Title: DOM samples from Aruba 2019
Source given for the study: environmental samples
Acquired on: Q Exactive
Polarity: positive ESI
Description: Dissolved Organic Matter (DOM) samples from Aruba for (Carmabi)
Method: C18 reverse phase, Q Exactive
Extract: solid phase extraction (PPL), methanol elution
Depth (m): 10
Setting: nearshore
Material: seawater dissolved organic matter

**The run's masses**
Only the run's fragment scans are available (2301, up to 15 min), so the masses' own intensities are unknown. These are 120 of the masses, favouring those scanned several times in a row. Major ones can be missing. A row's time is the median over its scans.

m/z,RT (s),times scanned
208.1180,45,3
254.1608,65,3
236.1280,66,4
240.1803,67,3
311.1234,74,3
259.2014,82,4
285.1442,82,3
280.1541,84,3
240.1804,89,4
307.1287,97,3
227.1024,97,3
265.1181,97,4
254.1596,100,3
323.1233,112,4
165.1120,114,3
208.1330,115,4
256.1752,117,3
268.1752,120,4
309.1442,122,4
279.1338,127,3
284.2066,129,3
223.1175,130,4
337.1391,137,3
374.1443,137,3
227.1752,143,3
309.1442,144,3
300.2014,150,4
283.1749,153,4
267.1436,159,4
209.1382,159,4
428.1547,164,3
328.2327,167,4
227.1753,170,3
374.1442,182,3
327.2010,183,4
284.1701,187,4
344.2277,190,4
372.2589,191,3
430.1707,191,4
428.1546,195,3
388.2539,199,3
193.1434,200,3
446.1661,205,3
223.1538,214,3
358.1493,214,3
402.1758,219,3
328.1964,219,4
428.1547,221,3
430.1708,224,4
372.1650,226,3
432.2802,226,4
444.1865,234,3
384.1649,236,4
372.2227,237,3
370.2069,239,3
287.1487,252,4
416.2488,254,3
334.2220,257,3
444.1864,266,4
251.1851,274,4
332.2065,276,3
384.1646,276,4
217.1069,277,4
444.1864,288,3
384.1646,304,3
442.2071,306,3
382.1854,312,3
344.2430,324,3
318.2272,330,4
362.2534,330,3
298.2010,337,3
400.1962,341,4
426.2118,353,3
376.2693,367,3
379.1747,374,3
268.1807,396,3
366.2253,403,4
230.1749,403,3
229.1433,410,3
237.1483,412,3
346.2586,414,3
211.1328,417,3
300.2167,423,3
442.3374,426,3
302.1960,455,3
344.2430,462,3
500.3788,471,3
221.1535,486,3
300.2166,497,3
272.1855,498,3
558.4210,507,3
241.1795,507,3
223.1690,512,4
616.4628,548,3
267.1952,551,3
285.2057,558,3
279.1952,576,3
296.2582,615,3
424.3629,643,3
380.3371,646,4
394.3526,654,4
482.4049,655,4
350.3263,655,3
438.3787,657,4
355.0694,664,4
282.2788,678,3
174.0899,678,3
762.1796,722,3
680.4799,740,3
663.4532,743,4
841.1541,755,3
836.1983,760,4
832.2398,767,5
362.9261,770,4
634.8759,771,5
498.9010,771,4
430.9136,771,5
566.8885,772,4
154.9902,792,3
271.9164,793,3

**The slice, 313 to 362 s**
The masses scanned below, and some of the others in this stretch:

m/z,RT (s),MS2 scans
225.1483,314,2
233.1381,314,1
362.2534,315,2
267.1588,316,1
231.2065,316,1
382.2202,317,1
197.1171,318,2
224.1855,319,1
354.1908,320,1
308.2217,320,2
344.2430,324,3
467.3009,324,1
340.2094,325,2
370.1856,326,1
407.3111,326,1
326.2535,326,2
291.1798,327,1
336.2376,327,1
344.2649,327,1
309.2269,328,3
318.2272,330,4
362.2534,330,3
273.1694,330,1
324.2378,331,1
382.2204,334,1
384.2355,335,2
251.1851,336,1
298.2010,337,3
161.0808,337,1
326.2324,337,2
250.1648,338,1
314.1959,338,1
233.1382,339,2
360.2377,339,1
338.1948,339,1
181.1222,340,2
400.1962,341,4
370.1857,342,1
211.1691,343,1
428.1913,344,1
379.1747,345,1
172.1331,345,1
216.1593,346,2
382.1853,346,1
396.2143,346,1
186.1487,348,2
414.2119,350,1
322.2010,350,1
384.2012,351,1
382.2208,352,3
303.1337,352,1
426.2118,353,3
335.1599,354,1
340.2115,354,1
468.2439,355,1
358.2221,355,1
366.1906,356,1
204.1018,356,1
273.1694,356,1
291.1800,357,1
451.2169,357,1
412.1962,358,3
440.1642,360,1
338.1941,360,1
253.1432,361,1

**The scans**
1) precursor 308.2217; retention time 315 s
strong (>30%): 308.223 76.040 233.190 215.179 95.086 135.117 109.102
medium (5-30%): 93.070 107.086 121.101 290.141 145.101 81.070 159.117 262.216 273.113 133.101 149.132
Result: Ion formula C18H30NO3+; adduct and structure open. Confidence 1.00. Class: Carboxylic acids and derivatives.
Assigned peaks: 308.223 C18H30NO3+ precursor; 233.190 C16H25O+ (loss of C2H5NO2); 215.179 C16H23+ (loss of C2H7NO3); 159.117 C12H15+; 149.132 C11H17+; 145.101 C11H13+; 135.117 C10H15+; 133.101 C10H13+; 121.101 C9H13+; 109.102 C8H13+; 107.086 C8H11+; 95.086 C7H11+; 93.070 C7H9+; 81.070 C6H9+; 76.040 C2H6NO2+

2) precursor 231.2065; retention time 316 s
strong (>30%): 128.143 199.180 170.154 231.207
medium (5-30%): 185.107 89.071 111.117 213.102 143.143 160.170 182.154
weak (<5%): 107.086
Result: C12H27N2O2+; most likely C12H26N2O2 as [M+H]+. No structure assigned. Confidence 0.97.
Assigned peaks: 231.207 C12H27N2O2+ precursor; 199.180 C11H23N2O+ (loss of CH4O); 182.154 C11H20NO+; 170.154 C10H20NO+ (loss of C2H7NO); 160.170 C9H22NO+ (loss of C3H5NO); 143.143 C9H19O+ (loss of C3H8N2O); 128.143 C8H18N+; 111.117 C8H15+; 107.086 C8H11+; 89.071 C3H9N2O+

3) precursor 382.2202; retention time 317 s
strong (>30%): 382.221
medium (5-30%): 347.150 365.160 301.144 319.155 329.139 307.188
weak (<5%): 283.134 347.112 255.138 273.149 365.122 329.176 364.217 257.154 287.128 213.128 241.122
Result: Neutral losses: C2H5NO2 to 307.188.

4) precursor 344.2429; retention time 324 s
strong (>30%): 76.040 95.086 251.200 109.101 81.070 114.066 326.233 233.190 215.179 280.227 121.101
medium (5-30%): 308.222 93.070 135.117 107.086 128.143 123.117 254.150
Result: C18H34NO5+; most likely C18H33NO5 as [M+H]+. No structure assigned. Confidence 0.96. Class: Carboxylic acids and derivatives.
Chance of each structure for C18H33NO5 [M+H]+: O=C(O)CNC(=O)CCCCCCCCC(=O)CCCCCCO (in silico), p=0.09; 16-(carboxymethylamino)-16-oxohexadecanoic acid, O=C(O)CCCCCCCCCCCCCCC(=O)NCC(=O)O (in silico), p=0.03; none of these, p=0.88
Assigned peaks: 326.233 C18H32NO4+ (loss of H2O); 308.222 C18H30NO3+ (loss of 2 H2O); 280.227 C17H30NO2+ (loss of CH2O2 + H2O); 251.200 C16H27O2+ (loss of C2H7NO3); 233.190 C16H25O+; 215.179 C16H23+; 135.117 C10H15+; 128.143 C8H18N+; 123.117 C9H15+; 121.101 C9H13+; 109.101 C8H13+; 107.086 C8H11+; 95.086 C7H11+; 93.070 C7H9+; 81.070 C6H9+; 76.040 C2H6NO2+

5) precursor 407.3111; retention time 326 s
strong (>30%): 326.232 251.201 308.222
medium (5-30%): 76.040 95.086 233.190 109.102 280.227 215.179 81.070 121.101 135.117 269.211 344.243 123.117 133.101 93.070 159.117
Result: Ion formula probably C20H43N2O6+. Confidence 0.74.
Chance of each structure for C20H39NO6 [M+NH4]+: O=C(O)CCCNC(=O)CCCCCCCC(O)C(O)CCCCCCO (in silico), p=0.09; O=C(O)CNC(=O)CCCCCCCC(O)C(O)CCCCCCCCO (in silico), p=0.04; none of these, p=0.87
Assigned peaks: 344.243 C18H34NO5+; 326.232 C18H32NO4+; 308.222 C18H30NO3+; 280.227 C17H30NO2+; 215.179 C16H23+; 159.117 C12H15+; 135.117 C10H15+; 133.101 C10H13+; 123.117 C9H15+; 121.101 C9H13+; 109.102 C8H13+; 95.086 C7H11+; 93.070 C7H9+; 81.070 C6H9+; 76.040 C2H6NO2+

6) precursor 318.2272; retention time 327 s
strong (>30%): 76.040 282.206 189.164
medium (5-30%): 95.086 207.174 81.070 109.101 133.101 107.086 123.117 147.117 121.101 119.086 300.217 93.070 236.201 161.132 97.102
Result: C16H32NO5+; most likely C16H31NO5 as [M+H]+. No structure assigned. Confidence 0.98. Class: Carboxylic acids and derivatives.
Assigned peaks: 300.217 C16H30NO4+ (loss of H2O); 282.206 C16H28NO3+ (loss of 2 H2O); 236.201 C15H26NO+; 207.174 C14H23O+; 189.164 C14H21+; 161.132 C12H17+; 147.117 C11H15+; 133.101 C10H13+; 123.117 C9H15+; 121.101 C9H13+; 119.086 C9H11+; 109.101 C8H13+; 107.086 C8H11+; 97.102 C7H13+; 95.086 C7H11+; 93.070 C7H9+; 81.070 C6H9+; 76.040 C2H6NO2+

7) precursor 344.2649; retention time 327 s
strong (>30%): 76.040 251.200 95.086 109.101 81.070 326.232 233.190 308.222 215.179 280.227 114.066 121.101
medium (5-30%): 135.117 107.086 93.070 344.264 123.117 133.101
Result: Small ions: 135.117 C10H15+, 133.101 C10H13+, 123.117 C9H15+, 121.101 C9H13+, 114.066 C4H8N3O+, 109.101 C8H13+, 107.086 C8H11+, 95.086 C7H11+, 93.070 C7H9+, 81.070 C6H9+.

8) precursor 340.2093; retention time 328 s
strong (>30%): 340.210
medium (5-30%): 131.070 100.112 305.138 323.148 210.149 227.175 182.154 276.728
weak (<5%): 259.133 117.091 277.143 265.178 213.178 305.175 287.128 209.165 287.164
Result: Appears at about the same time as scan 6, and together they fit one molecule, C16H31NO5, as [M+H]+ there and [M+Na]+ here. The ion is then C16H31NNaO5+.
Assigned peaks: 340.210 C16H31NNaO5+ precursor; 265.178 C14H26NaO3+ (loss of C2H5NO2); 210.149 C12H20NO2+; 182.154 C11H20NO+; 131.070 C6H11O3+; 117.091 C6H13O2+; 100.112 C6H14N+

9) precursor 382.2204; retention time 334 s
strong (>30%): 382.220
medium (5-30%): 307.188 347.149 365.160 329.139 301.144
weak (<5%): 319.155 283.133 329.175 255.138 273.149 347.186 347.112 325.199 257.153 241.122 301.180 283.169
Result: Unknown.

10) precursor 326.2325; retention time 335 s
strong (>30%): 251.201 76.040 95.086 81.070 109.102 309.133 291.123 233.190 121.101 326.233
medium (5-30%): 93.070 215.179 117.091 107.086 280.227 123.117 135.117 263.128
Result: Tentatively the lipid FA 16:2;O amide of glycine (C18H31NO4, [M+H]+). Confidence 0.68.
Assigned peaks: 326.233 C18H32NO4+ precursor; 280.227 C17H30NO2+ (loss of CH2O2); 251.201 C16H27O2+ (loss of C2H5NO2); 233.190 C16H25O+ (loss of C2H7NO3); 215.179 C16H23+; 135.117 C10H15+; 123.117 C9H15+; 121.101 C9H13+; 117.091 C6H13O2+; 109.102 C8H13+; 107.086 C8H11+; 95.086 C7H11+; 93.070 C7H9+; 81.070 C6H9+; 76.040 C2H6NO2+

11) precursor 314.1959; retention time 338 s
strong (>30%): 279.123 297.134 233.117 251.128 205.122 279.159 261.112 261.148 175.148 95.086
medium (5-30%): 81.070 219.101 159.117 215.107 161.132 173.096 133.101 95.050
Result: Ion formula probably C16H28NO5+. This spectrum alone may not be enough to confirm it. Confidence 0.74.
Assigned peaks: 279.159 C16H23O4+ (loss of H2O + NH3); 251.128 C14H19O4+; 233.117 C14H17O3+; 219.101 C13H15O3+; 215.107 C14H15O2+; 205.122 C13H17O2+; 175.148 C13H19+; 161.132 C12H17+; 159.117 C12H15+; 133.101 C10H13+; 95.086 C7H11+; 95.050 C6H7O+; 81.070 C6H9+

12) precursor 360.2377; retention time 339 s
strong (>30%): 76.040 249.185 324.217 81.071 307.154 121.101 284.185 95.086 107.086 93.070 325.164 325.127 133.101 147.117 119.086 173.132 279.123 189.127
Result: Ion formula probably C18H34NO6+. This spectrum alone may not be enough to confirm it. Confidence 0.66.
Assigned peaks: 324.217 C18H30NO4+ (loss of 2 H2O); 284.185 C15H26NO4+ (loss of C3H8O2); 249.185 C16H25O2+; 189.127 C13H17O+; 173.132 C13H17+; 147.117 C11H15+; 133.101 C10H13+; 121.101 C9H13+; 119.086 C9H11+; 107.086 C8H11+; 95.086 C7H11+; 93.070 C7H9+; 81.071 C6H9+

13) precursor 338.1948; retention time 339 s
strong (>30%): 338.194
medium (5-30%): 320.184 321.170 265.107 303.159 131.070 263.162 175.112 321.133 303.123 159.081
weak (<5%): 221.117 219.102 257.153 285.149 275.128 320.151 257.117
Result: Neutral losses: NH3 to 321.170, H2O to 320.184, H2O + NH3 to 303.159. Small ions: 131.070 C6H11O3+.

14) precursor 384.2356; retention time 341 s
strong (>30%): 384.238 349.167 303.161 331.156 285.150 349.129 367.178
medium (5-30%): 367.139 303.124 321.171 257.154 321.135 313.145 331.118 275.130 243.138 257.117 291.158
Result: Ion formula C18H35NNaO6+; adduct and structure open. Another ion of the same compound would help confirm this. Some main peaks are unassigned, so the spectrum may be mixed.

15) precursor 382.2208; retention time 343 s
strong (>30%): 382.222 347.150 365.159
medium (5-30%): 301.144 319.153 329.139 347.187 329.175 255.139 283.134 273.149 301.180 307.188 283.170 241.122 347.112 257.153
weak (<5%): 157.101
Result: C20H32NO6+; most likely C20H28O6 as [M+NH4]+. No structure assigned.

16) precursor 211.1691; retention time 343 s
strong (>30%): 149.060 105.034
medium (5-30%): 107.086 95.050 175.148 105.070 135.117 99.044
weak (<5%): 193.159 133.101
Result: C13H23O2+; most likely C13H22O2 as [M+H]+. No structure assigned. Some main peaks are unassigned, so the spectrum may be mixed.

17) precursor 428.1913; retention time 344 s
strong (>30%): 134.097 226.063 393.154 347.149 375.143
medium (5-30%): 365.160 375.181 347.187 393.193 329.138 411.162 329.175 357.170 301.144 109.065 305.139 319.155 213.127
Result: Ion formula probably C20H30NO9+. Confidence 0.79.
Assigned peaks: 375.143 C20H23O7+ (loss of 2 H2O + NH3); 365.160 C19H25O7+ (loss of CH5NO2); 347.149 C19H23O6+; 329.138 C19H21O5+; 319.155 C18H23O5+; 305.139 C17H21O5+; 301.144 C18H21O4+; 226.063 C14H10O3+•; 213.127 C15H17O+; 109.065 C7H9O+

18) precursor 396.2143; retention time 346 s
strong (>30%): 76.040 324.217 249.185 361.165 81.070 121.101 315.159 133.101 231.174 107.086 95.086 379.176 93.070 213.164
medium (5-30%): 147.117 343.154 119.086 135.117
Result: Small ions: 147.117 C11H15+, 135.117 C10H15+, 133.101 C10H13+, 121.101 C9H13+, 119.086 C9H11+, 107.086 C8H11+, 95.086 C7H11+, 93.070 C7H9+, 81.070 C6H9+.

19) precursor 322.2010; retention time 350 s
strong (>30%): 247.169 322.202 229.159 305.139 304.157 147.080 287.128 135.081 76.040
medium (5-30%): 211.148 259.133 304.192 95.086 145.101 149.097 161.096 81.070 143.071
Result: Ion formula C18H28NO4+; adduct and structure open. Confidence 0.97.
Assigned peaks: 322.202 C18H28NO4+ precursor; 304.192 C18H26NO3+ (loss of H2O); 259.133 C16H19O3+; 247.169 C16H23O2+ (loss of C2H5NO2); 229.159 C16H21O+ (loss of C2H7NO3); 211.148 C16H19+; 161.096 C11H13O+; 149.097 C10H13O+; 147.080 C10H11O+; 145.101 C11H13+; 143.071 C7H11O3+; 135.081 C9H11O+; 95.086 C7H11+; 81.070 C6H9+; 76.040 C2H6NO2+

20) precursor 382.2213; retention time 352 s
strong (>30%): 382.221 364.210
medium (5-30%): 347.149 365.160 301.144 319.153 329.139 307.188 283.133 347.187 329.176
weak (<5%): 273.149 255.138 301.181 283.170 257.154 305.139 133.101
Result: C20H32NO6+; most likely C20H28O6 as [M+NH4]+. No structure assigned.

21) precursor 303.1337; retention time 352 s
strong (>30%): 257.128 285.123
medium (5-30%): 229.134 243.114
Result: Ion formula C16H19N2O4+; adduct and structure open. Confidence 1.00.
Assigned peaks: 285.123 C16H17N2O3+ (loss of H2O); 257.128 C15H17N2O2+ (loss of CH2O2); 243.114 C14H15N2O2+ (loss of C2H4O2); 229.134 C14H17N2O+ (loss of C2H2O3)

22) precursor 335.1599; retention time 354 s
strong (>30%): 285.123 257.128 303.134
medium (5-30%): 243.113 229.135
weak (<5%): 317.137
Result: C17H23N2O5+; most likely C17H22N2O5 as [M+H]+. No structure assigned. Confidence 0.91.
Assigned peaks: 303.134 C16H19N2O4+ (loss of CH4O); 285.123 C16H17N2O3+; 257.128 C15H17N2O2+ (loss of C2H6O3); 243.113 C14H15N2O2+ (loss of C3H8O3)

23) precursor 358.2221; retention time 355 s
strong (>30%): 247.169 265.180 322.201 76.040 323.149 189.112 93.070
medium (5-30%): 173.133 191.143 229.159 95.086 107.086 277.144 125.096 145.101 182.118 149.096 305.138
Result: C18H32NO6+; most likely C18H31NO6 as [M+H]+. No structure assigned. Confidence 0.86.
Assigned peaks: 322.201 C18H28NO4+ (loss of 2 H2O); 277.144 C16H21O4+; 265.180 C16H25O3+ (loss of C2H7NO3); 247.169 C16H23O2+; 229.159 C16H21O+; 191.143 C13H19O+; 189.112 C9H17O4+; 182.118 C10H16NO2+; 173.133 C13H17+; 149.096 C10H13O+; 145.101 C11H13+; 125.096 C8H13O+; 107.086 C8H11+; 95.086 C7H11+; 93.070 C7H9+; 76.040 C2H6NO2+

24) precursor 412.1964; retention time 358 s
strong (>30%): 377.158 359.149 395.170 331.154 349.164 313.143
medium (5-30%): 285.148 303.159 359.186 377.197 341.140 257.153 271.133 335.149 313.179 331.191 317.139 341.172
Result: C20H30NO8+; most likely C20H26O8 as [M+NH4]+. No structure assigned. Confidence 0.97.
Assigned peaks: 395.170 C20H27O8+ (loss of NH3); 359.149 C20H23O6+ (loss of 2 H2O + NH3); 349.164 C19H25O6+ (loss of CH5NO2); 341.140 C20H21O5+; 335.149 C18H23O6+ (loss of C2H7NO2); 331.154 C19H23O5+; 317.139 C18H21O5+; 313.143 C19H21O4+; 303.159 C18H23O4+; 285.148 C18H21O3+; 271.133 C17H19O3+; 257.153 C17H21O2+

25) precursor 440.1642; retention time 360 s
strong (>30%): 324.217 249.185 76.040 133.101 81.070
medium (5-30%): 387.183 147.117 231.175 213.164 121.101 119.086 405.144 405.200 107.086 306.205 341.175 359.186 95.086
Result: Small ions: 147.117 C11H15+, 133.101 C10H13+, 121.101 C9H13+, 119.086 C9H11+, 107.086 C8H11+, 95.086 C7H11+.

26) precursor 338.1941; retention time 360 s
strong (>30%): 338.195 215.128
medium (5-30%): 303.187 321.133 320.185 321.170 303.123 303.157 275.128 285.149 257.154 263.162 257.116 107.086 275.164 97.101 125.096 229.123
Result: C16H29NNaO5+; most likely C16H29NO5 as [M+Na]+. No structure assigned. Another ion of the same compound would help confirm this. Confidence 0.71.
Assigned peaks: 338.195 C16H29NNaO5+ precursor; 263.162 C14H24NaO3+ (loss of C2H5NO2); 229.123 C15H17O2+; 215.128 C11H19O4+; 125.096 C8H13O+; 107.086 C8H11+; 97.101 C7H13+

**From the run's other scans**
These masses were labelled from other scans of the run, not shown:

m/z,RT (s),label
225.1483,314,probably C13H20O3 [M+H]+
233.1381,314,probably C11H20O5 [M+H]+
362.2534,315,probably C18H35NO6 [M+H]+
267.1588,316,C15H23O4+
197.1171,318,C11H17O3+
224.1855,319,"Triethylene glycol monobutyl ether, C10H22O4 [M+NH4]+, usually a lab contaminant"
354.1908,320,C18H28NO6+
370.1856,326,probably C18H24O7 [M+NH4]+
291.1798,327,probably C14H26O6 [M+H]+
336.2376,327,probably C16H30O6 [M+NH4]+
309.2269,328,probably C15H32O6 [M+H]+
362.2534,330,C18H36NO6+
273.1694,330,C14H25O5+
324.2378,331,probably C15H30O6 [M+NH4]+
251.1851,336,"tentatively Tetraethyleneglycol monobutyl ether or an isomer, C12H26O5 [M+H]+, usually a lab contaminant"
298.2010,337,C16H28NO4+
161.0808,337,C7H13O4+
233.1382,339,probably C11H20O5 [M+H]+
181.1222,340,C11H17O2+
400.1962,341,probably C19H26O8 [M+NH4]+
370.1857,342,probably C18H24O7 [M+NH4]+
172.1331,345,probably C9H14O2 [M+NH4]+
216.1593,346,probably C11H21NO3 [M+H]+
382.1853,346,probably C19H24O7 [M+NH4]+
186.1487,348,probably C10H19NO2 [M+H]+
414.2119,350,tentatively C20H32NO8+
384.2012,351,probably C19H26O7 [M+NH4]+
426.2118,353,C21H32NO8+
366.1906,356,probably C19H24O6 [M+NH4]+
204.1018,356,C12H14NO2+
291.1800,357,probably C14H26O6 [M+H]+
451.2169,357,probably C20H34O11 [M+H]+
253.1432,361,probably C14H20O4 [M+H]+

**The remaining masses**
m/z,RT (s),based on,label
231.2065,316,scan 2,probably C12H26N2O2 [M+H]+
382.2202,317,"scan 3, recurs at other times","unlabelled (perhaps background, or a peak's tail)"
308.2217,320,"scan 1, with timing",probably [M+H-2H2O]+ of the molecule that gives 344.2430 (C18H33NO5)
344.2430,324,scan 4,probably C18H33NO5 [M+H]+
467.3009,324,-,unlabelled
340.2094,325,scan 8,probably C16H31NO5 [M+Na]+
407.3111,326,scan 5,tentatively C20H43N2O6+
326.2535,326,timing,probably [M+NH4]+ of the molecule that gives 309.2269 (C15H32O6)
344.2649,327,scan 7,unlabelled
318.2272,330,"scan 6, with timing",probably [M+H]+ of the molecule that gives 340.2094 (C16H31NO5)
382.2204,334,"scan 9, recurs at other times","unlabelled (perhaps background, or a peak's tail)"
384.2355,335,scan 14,probably C18H35NNaO6+ (the spectrum may be mixed)
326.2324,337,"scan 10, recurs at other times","tentatively FA 16:2;O amide of glycine, C18H31NO4 [M+H]+ (perhaps background, or a peak's tail)"
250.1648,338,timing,probably [M+NH4]+ of the molecule that gives 233.1382 (C11H20O5)
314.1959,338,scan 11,tentatively C16H28NO5+
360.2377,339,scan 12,tentatively C18H34NO6+
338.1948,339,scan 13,unlabelled
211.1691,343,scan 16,probably C13H22O2 [M+H]+ (the spectrum may be mixed)
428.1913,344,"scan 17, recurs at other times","tentatively C20H30NO9+ (perhaps background, or a peak's tail)"
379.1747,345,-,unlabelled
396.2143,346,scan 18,unlabelled
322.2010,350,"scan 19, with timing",probably [M+H-2H2O]+ of the molecule that gives 358.2221 (C18H31NO6)
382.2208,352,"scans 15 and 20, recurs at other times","probably C20H28O6 [M+NH4]+ (perhaps background, or a peak's tail)"
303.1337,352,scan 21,C16H19N2O4+
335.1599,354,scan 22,probably C17H22N2O5 [M+H]+
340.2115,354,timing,probably [M+H-H2O]+ of the molecule that gives 358.2221 (C18H31NO6)
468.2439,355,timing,probably [M+NH4]+ of the molecule that gives 451.2169 (C20H34O11)
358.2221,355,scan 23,probably C18H31NO6 [M+H]+
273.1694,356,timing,probably [M+H-H2O]+ of the molecule that gives 291.1800 (C14H26O6)
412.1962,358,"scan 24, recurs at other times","probably C20H26O8 [M+NH4]+ (perhaps background, or a peak's tail)"
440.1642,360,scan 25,unlabelled
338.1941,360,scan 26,probably C16H29NO5 [M+Na]+

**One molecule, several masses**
- At 324 s, 2 masses probably come from one molecule, C18H33NO5: 344.2430 [M+H]+ and 308.2217 [M+H-2H2O]+.
- At 325 s, 2 masses probably come from one molecule, C16H31NO5: 340.2094 [M+Na]+ and 318.2272 [M+H]+.
- At 328 s, 2 masses probably come from one molecule, C15H32O6: 309.2269 [M+H]+ and 326.2535 [M+NH4]+.
- At 339 s, 2 masses probably come from one molecule, C11H20O5: 233.1382 [M+H]+ and 250.1648 [M+NH4]+.
- At 355 s, 3 masses probably come from one molecule, C18H31NO6: 358.2221 [M+H]+, 340.2115 [M+H-H2O]+ and 322.2010 [M+H-2H2O]+.
- At 357 s, 2 masses probably come from one molecule, C14H26O6: 291.1800 [M+H]+ and 273.1694 [M+H-H2O]+.
- At 357 s, 2 masses probably come from one molecule, C20H34O11: 451.2169 [M+H]+ and 468.2439 [M+NH4]+.